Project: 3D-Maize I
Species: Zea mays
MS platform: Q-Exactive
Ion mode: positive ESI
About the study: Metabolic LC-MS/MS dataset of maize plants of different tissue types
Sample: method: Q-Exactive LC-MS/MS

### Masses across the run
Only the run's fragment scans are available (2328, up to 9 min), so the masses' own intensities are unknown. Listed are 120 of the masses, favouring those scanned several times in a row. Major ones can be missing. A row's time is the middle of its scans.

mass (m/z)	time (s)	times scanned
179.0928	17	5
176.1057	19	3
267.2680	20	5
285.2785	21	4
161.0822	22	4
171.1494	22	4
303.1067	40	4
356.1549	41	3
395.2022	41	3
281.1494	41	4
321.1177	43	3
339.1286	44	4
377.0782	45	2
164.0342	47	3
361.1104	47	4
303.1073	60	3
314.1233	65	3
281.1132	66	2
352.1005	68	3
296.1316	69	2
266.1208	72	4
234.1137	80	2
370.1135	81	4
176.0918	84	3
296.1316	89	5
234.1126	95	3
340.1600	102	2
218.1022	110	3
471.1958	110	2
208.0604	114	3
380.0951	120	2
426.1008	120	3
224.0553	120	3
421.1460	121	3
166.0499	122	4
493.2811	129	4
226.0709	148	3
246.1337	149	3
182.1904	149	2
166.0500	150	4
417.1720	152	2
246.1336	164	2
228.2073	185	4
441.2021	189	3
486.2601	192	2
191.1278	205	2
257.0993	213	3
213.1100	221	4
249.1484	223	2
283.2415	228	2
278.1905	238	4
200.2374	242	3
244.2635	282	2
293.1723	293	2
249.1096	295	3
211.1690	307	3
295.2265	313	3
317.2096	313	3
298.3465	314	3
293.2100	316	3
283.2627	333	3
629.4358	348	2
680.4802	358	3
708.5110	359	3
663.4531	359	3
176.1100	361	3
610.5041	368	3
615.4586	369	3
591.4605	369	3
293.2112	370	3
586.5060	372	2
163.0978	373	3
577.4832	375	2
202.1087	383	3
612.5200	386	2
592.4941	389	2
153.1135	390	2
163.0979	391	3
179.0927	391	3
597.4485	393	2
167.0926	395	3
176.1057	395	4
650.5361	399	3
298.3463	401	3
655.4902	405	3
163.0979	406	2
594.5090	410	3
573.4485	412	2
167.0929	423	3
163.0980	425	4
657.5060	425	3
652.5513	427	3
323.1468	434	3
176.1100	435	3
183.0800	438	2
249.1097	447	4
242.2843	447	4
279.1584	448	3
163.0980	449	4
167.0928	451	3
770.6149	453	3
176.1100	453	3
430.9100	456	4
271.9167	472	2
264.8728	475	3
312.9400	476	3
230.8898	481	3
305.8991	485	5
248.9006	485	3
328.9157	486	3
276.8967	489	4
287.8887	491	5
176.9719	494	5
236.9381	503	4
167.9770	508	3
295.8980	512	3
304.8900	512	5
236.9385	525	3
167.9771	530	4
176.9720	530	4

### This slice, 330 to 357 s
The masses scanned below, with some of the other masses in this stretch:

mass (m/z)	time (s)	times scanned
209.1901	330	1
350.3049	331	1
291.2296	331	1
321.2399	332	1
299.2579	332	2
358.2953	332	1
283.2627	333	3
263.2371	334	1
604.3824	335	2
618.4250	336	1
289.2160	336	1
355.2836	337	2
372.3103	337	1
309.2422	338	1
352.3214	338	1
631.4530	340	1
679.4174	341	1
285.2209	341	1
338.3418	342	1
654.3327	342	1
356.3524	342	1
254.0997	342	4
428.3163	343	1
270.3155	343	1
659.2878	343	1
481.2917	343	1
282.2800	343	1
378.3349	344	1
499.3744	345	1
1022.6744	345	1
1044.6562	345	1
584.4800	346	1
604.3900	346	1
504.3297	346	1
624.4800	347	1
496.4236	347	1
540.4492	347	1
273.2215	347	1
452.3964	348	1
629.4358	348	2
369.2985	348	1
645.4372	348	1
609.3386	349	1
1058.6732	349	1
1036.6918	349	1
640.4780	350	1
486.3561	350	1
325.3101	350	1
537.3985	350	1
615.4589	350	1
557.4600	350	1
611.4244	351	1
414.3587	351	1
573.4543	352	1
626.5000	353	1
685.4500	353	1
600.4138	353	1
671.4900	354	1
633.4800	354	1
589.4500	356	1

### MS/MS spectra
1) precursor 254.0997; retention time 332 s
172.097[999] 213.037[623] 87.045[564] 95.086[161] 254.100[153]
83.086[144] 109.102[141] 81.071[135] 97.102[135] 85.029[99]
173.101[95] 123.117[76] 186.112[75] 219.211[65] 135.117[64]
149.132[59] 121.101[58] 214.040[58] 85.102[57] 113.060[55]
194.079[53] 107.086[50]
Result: [M+Na]+ of C10H17NO5; a weak lead is 2-[acetyl(2-acetyloxyethyl)amino]ethyl acetate, CC(=O)OCCN(CCOC(C)=O)C(C)=O or something close to it. Estimated probability 0.50.
Possible structures for C10H17NO5 [M+Na]+ (probability): 2-[acetyl(2-acetyloxyethyl)amino]ethyl acetate, CC(=O)OCCN(CCOC(C)=O)C(C)=O (38%); something else (62%)
Annotated peaks: 254.100: precursor; 194.079: C8H13NNaO3+ loss of C2H4O2; 186.112: C9H16NO3+ loss of CHNaO2; 172.097: C8H14NO3+ loss of C2H3NaO2; 123.117: C9H15+; 121.101: C9H13+; 113.060: C6H9O2+; 109.102: C8H13+; 107.086: C8H11+; 97.102: C7H13+; 95.086: C7H11+; 87.045: C4H7O2+; 85.102: C6H13+; 85.029: C4H5O2+; 83.086: C6H11+; 81.071: C6H9+

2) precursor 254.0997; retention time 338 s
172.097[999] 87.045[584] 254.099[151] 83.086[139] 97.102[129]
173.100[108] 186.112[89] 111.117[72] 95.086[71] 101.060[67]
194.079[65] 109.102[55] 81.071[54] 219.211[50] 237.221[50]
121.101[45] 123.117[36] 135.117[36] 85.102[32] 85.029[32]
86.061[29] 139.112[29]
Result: Tentatively 2-[acetyl(2-acetyloxyethyl)amino]ethyl acetate, CC(=O)OCCN(CCOC(C)=O)C(C)=O (C10H17NO5, [M+Na]+). Estimated probability 0.60.
Possible structures for C10H17NO5 [M+Na]+ (probability): 2-[acetyl(2-acetyloxyethyl)amino]ethyl acetate, CC(=O)OCCN(CCOC(C)=O)C(C)=O (60%); something else (40%)
Annotated peaks: 254.099: precursor; 194.079: C8H13NNaO3+ loss of C2H4O2; 186.112: C9H16NO3+ loss of CHNaO2; 172.097: C8H14NO3+ loss of C2H3NaO2; 121.101: C9H13+; 111.117: C8H15+; 109.102: C8H13+; 101.060: C5H9O2+; 97.102: C7H13+; 95.086: C7H11+; 87.045: C4H7O2+; 83.086: C6H11+; 81.071: C6H9+

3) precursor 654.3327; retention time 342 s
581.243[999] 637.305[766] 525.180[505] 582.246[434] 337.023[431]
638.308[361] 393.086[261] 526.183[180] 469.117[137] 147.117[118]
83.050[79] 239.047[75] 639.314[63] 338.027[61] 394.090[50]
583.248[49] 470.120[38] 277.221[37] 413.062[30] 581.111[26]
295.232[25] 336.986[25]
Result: Tentative composition C33H54NO8P2+. This spectrum alone may not be enough to confirm it. Estimated probability 0.61.
Possible structures for C33H50O8P2 [M+NH4]+ (probability): CC(C)(C)c1ccc(OP2(=O)OCC3(CO2)COP(=O)(Oc2ccc(C(C)(C)C)cc2C(C)(C)C)OC3)c(C(C)(C)C)c1 (30%); something else (70%)
Annotated peaks: 637.305: C33H51O8P2+ loss of NH3; 581.243: C29H43O8P2+ loss of C4H11N; 525.180: C25H35O8P2+; 393.086: C15H23O8P2+; 337.023: C11H15O8P2+; 239.047: C11H12O4P+; 147.117: C11H15+; 83.050: C5H7O+

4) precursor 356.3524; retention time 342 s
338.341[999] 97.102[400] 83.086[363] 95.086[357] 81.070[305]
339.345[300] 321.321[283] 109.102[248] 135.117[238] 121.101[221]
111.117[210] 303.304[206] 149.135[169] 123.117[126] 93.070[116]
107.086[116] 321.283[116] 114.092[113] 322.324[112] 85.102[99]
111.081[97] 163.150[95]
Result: Ion C22H46NO2+, likely [M+H]+ of C22H45NO2; structure open. Estimated probability 0.89. Class: Fatty Acyls.
Annotated peaks: 338.341: C22H44NO+ loss of H2O; 135.117: C10H15+; 123.117: C9H15+; 121.101: C9H13+; 114.092: C6H12NO+; 111.117: C8H15+; 111.081: C7H11O+; 109.102: C8H13+; 107.086: C8H11+; 97.102: C7H13+; 95.086: C7H11+; 93.070: C7H9+; 85.102: C6H13+; 83.086: C6H11+; 81.070: C6H9+

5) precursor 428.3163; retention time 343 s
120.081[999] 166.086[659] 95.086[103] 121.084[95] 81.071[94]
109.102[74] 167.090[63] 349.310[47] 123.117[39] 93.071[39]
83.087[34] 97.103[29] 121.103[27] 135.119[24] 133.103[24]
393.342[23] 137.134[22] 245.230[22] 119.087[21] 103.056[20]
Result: C27H41NO3, seen as [M+H]+: FA 18:2 amide of phenylalanine. Double-bond position and branching are not determined. Class: N-acyl amide.
Annotated peaks: 166.086: C9H12NO2+; 123.117: C9H15+; 120.081: C8H10N+; 109.102: C8H13+; 95.086: C7H11+; 81.071: C6H9+

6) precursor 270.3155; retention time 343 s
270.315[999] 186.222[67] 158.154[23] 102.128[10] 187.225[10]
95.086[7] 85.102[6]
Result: The ion is C18H40N+. Estimated probability 1.00. Class: Organonitrogen compounds.
Annotated peaks: 270.315: precursor; 186.222: C12H28N+ loss of C6H12; 102.128: C6H16N+

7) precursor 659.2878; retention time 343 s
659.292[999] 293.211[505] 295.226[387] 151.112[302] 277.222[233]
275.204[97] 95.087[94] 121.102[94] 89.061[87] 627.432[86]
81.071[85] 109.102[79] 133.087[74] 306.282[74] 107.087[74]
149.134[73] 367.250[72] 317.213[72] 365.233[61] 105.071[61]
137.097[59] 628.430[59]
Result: By mass alone: 151.112 C10H15O+, 137.097 C9H13O+. No formula scored well. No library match.

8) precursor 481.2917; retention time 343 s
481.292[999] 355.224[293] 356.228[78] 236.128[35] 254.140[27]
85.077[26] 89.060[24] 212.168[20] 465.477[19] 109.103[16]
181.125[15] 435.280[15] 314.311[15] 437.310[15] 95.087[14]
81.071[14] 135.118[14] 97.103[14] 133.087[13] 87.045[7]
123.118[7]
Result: Ion C28H42NaO5+, likely [M+Na]+ of C28H42O5; structure open. Estimated probability 0.78. Class: Prenol lipids. A better scan would help confirm this.
Possible structures for C28H42O5 [M+Na]+ (probability): Chaxine B, CC(C)C(C)C=CC(C)C1CCC2C(=CC(=O)OC3(C)CCC(O)CC3=O)C(=O)CCC21C (29%); CC(C)C(C)C=CC(C)C1CCC2C(=CC(=O)OC3CCC(C)(O)C(=O)C3)C(=O)CCC21C (4%); something else (67%)
Annotated peaks: 481.292: precursor; 355.224: C21H32NaO3+; 81.071: C6H9+

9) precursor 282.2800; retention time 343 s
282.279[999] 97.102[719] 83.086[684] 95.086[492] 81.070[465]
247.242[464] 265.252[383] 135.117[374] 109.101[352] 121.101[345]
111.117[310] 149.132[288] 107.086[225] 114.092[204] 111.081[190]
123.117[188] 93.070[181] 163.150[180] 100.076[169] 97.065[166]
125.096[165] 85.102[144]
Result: The ion is C18H36NO+. Estimated probability 1.00. Class: Fatty Acyls. May be an in-source fragment.
Annotated peaks: 282.279: precursor; 265.252: C18H33O+ loss of NH3; 247.242: C18H31+ loss of H2O + NH3; 149.132: C11H17+; 135.117: C10H15+; 125.096: C8H13O+; 123.117: C9H15+; 121.101: C9H13+; 114.092: C6H12NO+; 111.117: C8H15+; 111.081: C7H11O+; 109.101: C8H13+; 107.086: C8H11+; 100.076: C5H10NO+; 97.102: C7H13+; 97.065: C6H9O+; 95.086: C7H11+; 93.070: C7H9+; 85.102: C6H13+; 83.086: C6H11+; 81.070: C6H9+

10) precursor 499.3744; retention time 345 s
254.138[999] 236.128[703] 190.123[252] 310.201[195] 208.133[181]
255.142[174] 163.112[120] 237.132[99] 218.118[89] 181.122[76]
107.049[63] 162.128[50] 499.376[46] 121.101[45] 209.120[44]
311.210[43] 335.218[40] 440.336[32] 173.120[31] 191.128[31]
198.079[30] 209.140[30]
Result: Tentative composition C27H51N2O6+. Estimated probability 0.61.
Annotated peaks: 499.376: precursor; 335.218: C15H31N2O6+; 254.138: C13H20NO4+; 236.128: C13H18NO3+; 218.118: C13H16NO2+; 208.133: C12H18NO2+; 190.123: C12H16NO+; 181.122: C11H17O2+; 163.112: C11H15O+; 162.128: C11H16N+; 121.101: C9H13+; 107.049: C7H7O+

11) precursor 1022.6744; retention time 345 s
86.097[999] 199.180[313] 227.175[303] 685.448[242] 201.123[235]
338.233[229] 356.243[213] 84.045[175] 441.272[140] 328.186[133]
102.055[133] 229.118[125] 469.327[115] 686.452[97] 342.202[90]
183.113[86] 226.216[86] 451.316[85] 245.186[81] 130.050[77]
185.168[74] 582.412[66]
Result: Ion C52H92N7O13+, likely [M+H]+ of C52H91N7O13; structure open. Estimated probability 0.99. Class: Peptidomimetics.
Annotated peaks: 685.448: C32H65N2O13+; 338.233: C19H32NO4+; 245.186: C12H25N2O3+; 229.118: C10H17N2O4+; 227.175: C12H23N2O2+; 226.216: C14H28NO+; 201.123: C9H17N2O3+; 199.180: C11H23N2O+; 183.113: C9H15N2O2+; 130.050: C5H8NO3+; 102.055: C4H8NO2+; 86.097: C5H12N+; 84.045: C4H6NO+

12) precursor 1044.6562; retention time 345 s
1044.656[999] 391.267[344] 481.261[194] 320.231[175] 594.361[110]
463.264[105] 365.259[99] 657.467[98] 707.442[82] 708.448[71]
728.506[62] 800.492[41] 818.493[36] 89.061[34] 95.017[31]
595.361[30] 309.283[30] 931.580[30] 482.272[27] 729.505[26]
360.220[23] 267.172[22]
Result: Elutes with scan 11, and together they fit one molecule, C52H91N7O13, as [M+H]+ there and [M+Na]+ here. [M+Na]+ of C52H91N7O13; probably Surfactin B, CC(C)CCCCCCCCC1CC(=O)NC(CCC(=O)O)C(=O)NC(CC(C)C)C(=O)NC(CC(C)C)C(=O)NC(C(C)C)C(=O)NC(CC(=O)O)C(=O)NC(CC(C)C)C(=O)NC(CC(C)C)C(=O)O1 or a near isomer. Estimated probability 0.88. Class: Peptidomimetics.
Possible structures for C52H91N7O13 [M+Na]+ (probability): Surfactin B, CC(C)CCCCCCCCC1CC(=O)NC(CCC(=O)O)C(=O)NC(CC(C)C)C(=O)NC(CC(C)C)C(=O)NC(C(C)C)C(=O)NC(CC(=O)O)C(=O)NC(CC(C)C)C(=O)NC(CC(C)C)C(=O)O1 (26%); CCC(C)C1NC(=O)C(CC(C)C)NC(=O)C(CC(=O)O)NC(=O)C(C(C)C)NC(=O)C(CC(C)C)NC(=O)C(CC(C)C)NC(=O)C(CCC(=O)O)NC(=O)CC(CCCCCCCCC(C)C)OC1=O (17%); CCC(C)CCCCCCCC1CC(=O)NC(CCC(=O)O)C(=O)NC(CC(C)C)C(=O)NC(CC(C)C)C(=O)NC(C(C)C)C(=O)NC(CC(=O)O)C(=O)NC(CC(C)C)C(=O)NC(CC(C)C)C(=O)O1 (11%); Surfactin, CCCCCCCCCCCC1CC(=O)NC(CCC(=O)O)C(=O)NC(CC(C)C)C(=O)NC(CC(C)C)C(=O)NC(C(C)C)C(=O)NC(CC(=O)O)C(=O)NC(CC(C)C)C(=O)NC(CC(C)C)C(=O)O1 (9%); CCCCCCCCCCCCCC1OC(=O)C(CC(C)C)NC(=O)C(CC(C)C)NC(=O)C(CC(=O)O)NC(=O)C(C(C)C)NC(=O)C(CC(C)C)NC(=O)C(C(C)C)NC(=O)C(CCC(=O)O)NC1=O (3%); something else (34%)
Annotated peaks: 1044.656: precursor; 707.442: C31H64N4NaO12+; 391.267: C16H35N6O5+

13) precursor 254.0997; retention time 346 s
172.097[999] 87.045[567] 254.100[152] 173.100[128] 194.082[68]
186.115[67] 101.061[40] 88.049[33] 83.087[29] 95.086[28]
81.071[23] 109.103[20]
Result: Tentatively 2-[acetyl(2-acetyloxyethyl)amino]ethyl acetate, CC(=O)OCCN(CCOC(C)=O)C(C)=O (C10H17NO5, [M+Na]+). Estimated probability 0.65. Class: Carboxylic acids and derivatives.
Possible structures for C10H17NO5 [M+Na]+ (probability): 2-[acetyl(2-acetyloxyethyl)amino]ethyl acetate, CC(=O)OCCN(CCOC(C)=O)C(C)=O (65%); something else (35%)
Annotated peaks: 254.100: precursor; 194.082: C10H12NO3+; 172.097: C8H14NO3+ loss of C2H3NaO2; 87.045: C4H7O2+

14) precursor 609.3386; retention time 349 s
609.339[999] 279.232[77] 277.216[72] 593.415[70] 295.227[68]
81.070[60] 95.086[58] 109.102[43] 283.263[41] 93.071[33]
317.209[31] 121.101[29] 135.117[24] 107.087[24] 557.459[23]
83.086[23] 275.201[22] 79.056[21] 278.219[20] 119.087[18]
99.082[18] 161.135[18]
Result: [M+Na]+ of C34H50O8, probably Cc1cc(CCC(=O)OCCOCCOCCOC(=O)CCc2cc(C)c(O)c(C(C)(C)C)c2)cc(C(C)(C)C)c1O. Estimated probability 0.74. Class: Benzene and substituted derivatives. Another ion of the same compound would help confirm this.
Annotated peaks: 609.339: precursor; 317.209: C18H30NaO3+; 283.263: C18H35O2+; 279.232: C18H31O2+; 277.216: C18H29O2+; 275.201: C18H27O2+; 135.117: C10H15+; 121.101: C9H13+; 109.102: C8H13+; 95.086: C7H11+; 83.086: C6H11+; 81.070: C6H9+

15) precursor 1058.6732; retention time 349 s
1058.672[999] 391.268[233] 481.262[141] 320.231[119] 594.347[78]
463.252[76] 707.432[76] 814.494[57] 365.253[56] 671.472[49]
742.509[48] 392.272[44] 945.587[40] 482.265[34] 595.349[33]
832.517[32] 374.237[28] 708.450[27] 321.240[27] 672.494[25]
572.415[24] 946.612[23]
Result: Ion C53H93N7NaO13+, likely [M+Na]+ of C53H93N7O13; structure open. Estimated probability 0.95. Class: Peptidomimetics.

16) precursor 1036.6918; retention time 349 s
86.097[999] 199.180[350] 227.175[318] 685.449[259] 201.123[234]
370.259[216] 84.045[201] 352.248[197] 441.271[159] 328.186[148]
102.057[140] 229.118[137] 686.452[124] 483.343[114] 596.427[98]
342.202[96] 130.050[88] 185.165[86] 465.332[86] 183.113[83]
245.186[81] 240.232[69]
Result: Appears at about the same time as scan 15, and the two masses fit one molecule, C53H93N7O13, as [M+Na]+ there and [M+H]+ here. So this ion is probably C53H94N7O13+.
Annotated peaks: 483.343: C26H47N2O6+; 342.202: C16H28N3O5+; 240.232: C15H30NO+; 229.118: C10H17N2O4+; 227.175: C12H23N2O2+; 201.123: C9H17N2O3+; 199.180: C11H23N2O+; 185.165: C10H21N2O+; 183.113: C9H15N2O2+; 130.050: C5H8NO3+; 86.097: C5H12N+; 84.045: C4H6NO+

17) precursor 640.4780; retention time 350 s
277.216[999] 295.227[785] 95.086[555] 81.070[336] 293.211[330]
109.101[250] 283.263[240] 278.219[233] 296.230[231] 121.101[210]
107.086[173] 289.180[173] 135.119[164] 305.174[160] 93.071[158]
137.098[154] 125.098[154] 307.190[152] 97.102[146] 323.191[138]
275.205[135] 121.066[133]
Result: Tentative composition C36H66NO8+. Estimated probability 0.51.
Annotated peaks: 307.190: C18H27O4+; 305.174: C18H25O4+; 295.227: C18H31O3+; 293.211: C18H29O3+; 289.180: C18H25O3+; 283.263: C18H35O2+; 277.216: C18H29O2+; 121.101: C9H13+; 109.101: C8H13+; 107.086: C8H11+; 97.102: C7H13+; 95.086: C7H11+; 81.070: C6H9+

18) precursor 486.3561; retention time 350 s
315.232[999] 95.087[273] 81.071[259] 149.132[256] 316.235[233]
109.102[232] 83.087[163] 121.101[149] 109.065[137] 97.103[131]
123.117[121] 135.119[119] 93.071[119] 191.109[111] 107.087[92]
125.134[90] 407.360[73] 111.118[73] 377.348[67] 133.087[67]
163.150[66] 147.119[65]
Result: By mass alone: 149.132 C11H17+, 123.117 C9H15+, 121.101 C9H13+, 109.102 C8H13+, 109.065 C7H9O+, 93.071 C7H9+, 81.071 C6H9+. Ranked ion formulas (unconfirmed): C30H48NO4+ 0.15. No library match.

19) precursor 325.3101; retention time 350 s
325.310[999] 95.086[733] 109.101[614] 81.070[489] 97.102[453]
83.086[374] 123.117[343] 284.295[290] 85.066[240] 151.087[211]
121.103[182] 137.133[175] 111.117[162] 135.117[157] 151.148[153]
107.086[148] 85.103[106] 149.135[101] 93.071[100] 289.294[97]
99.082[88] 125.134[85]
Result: The ion is C21H41O2+. Estimated probability 0.99.
Annotated peaks: 325.310: precursor; 151.148: C11H19+; 137.133: C10H17+; 135.117: C10H15+; 123.117: C9H15+; 111.117: C8H15+; 109.101: C8H13+; 107.086: C8H11+; 97.102: C7H13+; 95.086: C7H11+; 83.086: C6H11+; 81.070: C6H9+

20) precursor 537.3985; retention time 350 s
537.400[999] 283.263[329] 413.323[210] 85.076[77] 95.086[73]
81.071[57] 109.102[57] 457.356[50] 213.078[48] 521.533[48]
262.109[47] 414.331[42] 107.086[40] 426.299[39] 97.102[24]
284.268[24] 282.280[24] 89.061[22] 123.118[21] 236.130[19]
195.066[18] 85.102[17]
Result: By mass alone: 123.118 C9H15+, 109.102 C8H13+, 107.086 C8H11+, 97.102 C7H13+, 95.086 C7H11+, 89.061 C4H9O2+, 85.076 C4H9N2+. No formula scored well. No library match.

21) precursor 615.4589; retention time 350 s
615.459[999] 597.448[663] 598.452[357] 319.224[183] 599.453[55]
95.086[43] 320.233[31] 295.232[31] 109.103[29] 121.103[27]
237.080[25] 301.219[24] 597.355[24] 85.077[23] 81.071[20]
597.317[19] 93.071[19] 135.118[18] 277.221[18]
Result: Ion C36H64NaO6+, likely [M+Na]+ of C36H64O6; structure open. Estimated probability 0.86. Class: Fatty Acyls. A better scan would help confirm this.
Annotated peaks: 615.459: precursor; 597.448: C36H62NaO5+ loss of H2O; 95.086: C7H11+

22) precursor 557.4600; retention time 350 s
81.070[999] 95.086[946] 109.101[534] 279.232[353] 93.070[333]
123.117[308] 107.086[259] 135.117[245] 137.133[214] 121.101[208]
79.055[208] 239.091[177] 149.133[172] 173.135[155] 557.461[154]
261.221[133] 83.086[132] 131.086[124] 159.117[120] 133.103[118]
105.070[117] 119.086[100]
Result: Ranked ion formulas (unconfirmed): C33H65O4S+ 0.86. The first would be C33H64O4S as [M+H]+. Assuming C33H65O4S+: assigned ions: 279.232 C18H31O2+, 261.221 C18H29O+, 159.117 C12H15+, 149.133 C11H17+, 137.133 C10H17+, 135.117 C10H15+, 131.086 C10H11+, 123.117 C9H15+, 121.101 C9H13+, 119.086 C9H11+, 109.101 C8H13+, 107.086 C8H11+, 105.070 C8H9+, 95.086 C7H11+, 93.070 C7H9+, 83.086 C6H11+, 81.070 C6H9+, 79.055 C6H7+. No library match.

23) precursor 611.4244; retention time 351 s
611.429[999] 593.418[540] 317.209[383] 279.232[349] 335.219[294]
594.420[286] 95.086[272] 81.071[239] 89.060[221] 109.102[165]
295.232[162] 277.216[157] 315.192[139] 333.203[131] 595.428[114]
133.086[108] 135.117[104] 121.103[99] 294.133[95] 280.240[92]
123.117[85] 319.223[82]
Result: By mass alone: 135.117 C10H15+, 123.117 C9H15+, 109.102 C8H13+, 95.086 C7H11+, 89.060 C4H9O2+, 81.071 C6H9+. Possible markers: 89.060 (polyethylene glycol unit). Ranked ion formulas (unconfirmed): C33H59N2O8+ 0.49. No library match.

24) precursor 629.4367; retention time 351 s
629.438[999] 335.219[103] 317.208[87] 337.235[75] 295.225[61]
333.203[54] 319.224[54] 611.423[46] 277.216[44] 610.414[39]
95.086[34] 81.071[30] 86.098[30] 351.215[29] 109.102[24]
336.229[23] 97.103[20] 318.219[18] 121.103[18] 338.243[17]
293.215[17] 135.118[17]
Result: By mass alone: 109.102 C8H13+, 95.086 C7H11+, 81.071 C6H9+. No formula scored well. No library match.

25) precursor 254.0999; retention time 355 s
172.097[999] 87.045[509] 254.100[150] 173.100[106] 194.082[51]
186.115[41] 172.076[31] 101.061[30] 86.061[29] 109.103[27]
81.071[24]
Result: Tentatively 2-[acetyl(2-acetyloxyethyl)amino]ethyl acetate, CC(=O)OCCN(CCOC(C)=O)C(C)=O (C10H17NO5, [M+Na]+). Estimated probability 0.65. Class: Carboxylic acids and derivatives.
Possible structures for C10H17NO5 [M+Na]+ (probability): 2-[acetyl(2-acetyloxyethyl)amino]ethyl acetate, CC(=O)OCCN(CCOC(C)=O)C(C)=O (65%); something else (35%)
Annotated peaks: 254.100: precursor; 194.082: C10H12NO3+; 172.097: C8H14NO3+ loss of C2H3NaO2; 87.045: C4H7O2+

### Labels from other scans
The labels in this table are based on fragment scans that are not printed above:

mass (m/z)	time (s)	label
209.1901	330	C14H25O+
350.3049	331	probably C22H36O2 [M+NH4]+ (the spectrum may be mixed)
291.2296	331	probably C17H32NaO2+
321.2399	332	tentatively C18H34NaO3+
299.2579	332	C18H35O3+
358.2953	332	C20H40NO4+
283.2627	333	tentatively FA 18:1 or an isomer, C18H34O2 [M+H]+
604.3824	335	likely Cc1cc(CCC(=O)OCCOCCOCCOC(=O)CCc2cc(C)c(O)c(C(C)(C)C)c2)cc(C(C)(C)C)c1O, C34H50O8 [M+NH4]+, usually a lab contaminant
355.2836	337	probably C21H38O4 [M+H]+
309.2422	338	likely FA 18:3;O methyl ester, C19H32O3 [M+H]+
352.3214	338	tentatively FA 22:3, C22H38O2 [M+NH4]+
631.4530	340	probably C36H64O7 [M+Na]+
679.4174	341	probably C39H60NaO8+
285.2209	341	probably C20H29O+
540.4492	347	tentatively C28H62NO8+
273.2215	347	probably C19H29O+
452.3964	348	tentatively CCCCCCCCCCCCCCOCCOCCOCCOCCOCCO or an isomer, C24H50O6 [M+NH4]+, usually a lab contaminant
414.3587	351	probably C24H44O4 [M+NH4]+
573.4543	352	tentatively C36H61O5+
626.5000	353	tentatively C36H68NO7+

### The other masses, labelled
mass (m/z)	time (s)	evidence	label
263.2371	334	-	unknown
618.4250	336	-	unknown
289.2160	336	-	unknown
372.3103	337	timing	probably [M+NH4]+ of the molecule that gives 355.2836 (C21H38O4)
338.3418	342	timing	probably [M+H-H2O]+ of the molecule that gives 356.3524 (C22H45NO2)
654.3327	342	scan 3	tentatively C33H54NO8P2+
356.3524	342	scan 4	probably C22H45NO2 [M+H]+
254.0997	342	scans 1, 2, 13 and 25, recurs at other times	tentatively 2-[acetyl(2-acetyloxyethyl)amino]ethyl acetate or an isomer, C10H17NO5 [M+Na]+, usually a lab contaminant (perhaps background, or a peak's tail)
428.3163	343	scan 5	putatively FA 18:2 amide of phenylalanine, C27H41NO3 [M+H]+
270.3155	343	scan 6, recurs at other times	C18H40N+ (perhaps background, or a peak's tail)
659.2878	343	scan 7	unknown
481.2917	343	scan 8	probably C28H42O5 [M+Na]+
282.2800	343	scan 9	C18H36NO+
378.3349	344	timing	probably [M+Na]+ of the molecule that gives 356.3524 (C22H45NO2)
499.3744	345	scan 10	tentatively C27H51N2O6+
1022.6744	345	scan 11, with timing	probably [M+H]+ of the molecule that gives 1044.6562 (likely Surfactin B or an isomer)
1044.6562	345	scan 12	likely Surfactin B or an isomer, C52H91N7O13 [M+Na]+
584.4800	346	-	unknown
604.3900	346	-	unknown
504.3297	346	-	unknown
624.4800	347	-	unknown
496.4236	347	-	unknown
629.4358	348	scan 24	unknown
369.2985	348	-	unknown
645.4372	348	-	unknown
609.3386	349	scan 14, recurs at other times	likely Cc1cc(CCC(=O)OCCOCCOCCOC(=O)CCc2cc(C)c(O)c(C(C)(C)C)c2)cc(C(C)(C)C)c1O, C34H50O8 [M+Na]+, usually a lab contaminant (perhaps background, or a peak's tail)
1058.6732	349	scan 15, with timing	probably [M+Na]+ of the molecule that gives 1036.6918 (C53H93N7O13)
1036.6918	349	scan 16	probably C53H93N7O13 [M+H]+
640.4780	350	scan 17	tentatively C36H66NO8+
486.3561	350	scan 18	unknown
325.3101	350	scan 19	C21H41O2+
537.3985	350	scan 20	unknown
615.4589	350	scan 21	probably C36H64O6 [M+Na]+
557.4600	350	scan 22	unknown
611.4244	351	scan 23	unknown
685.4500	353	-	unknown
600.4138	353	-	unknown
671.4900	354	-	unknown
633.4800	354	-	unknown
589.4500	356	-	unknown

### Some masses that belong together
- At 337 s, 2 masses probably come from one molecule, C21H38O4: 355.2836 [M+H]+ and 372.3103 [M+NH4]+.
- At 342 s, 3 masses probably come from one molecule, C22H45NO2: 356.3524 [M+H]+, 378.3349 [M+Na]+ and 338.3418 [M+H-H2O]+.
- At 345 s, 2 masses probably come from one molecule, likely Surfactin B or an isomer (C52H91N7O13): 1044.6562 [M+Na]+ and 1022.6744 [M+H]+.
- At 349 s, 2 masses probably come from one molecule, C53H93N7O13: 1036.6918 [M+H]+ and 1058.6732 [M+Na]+.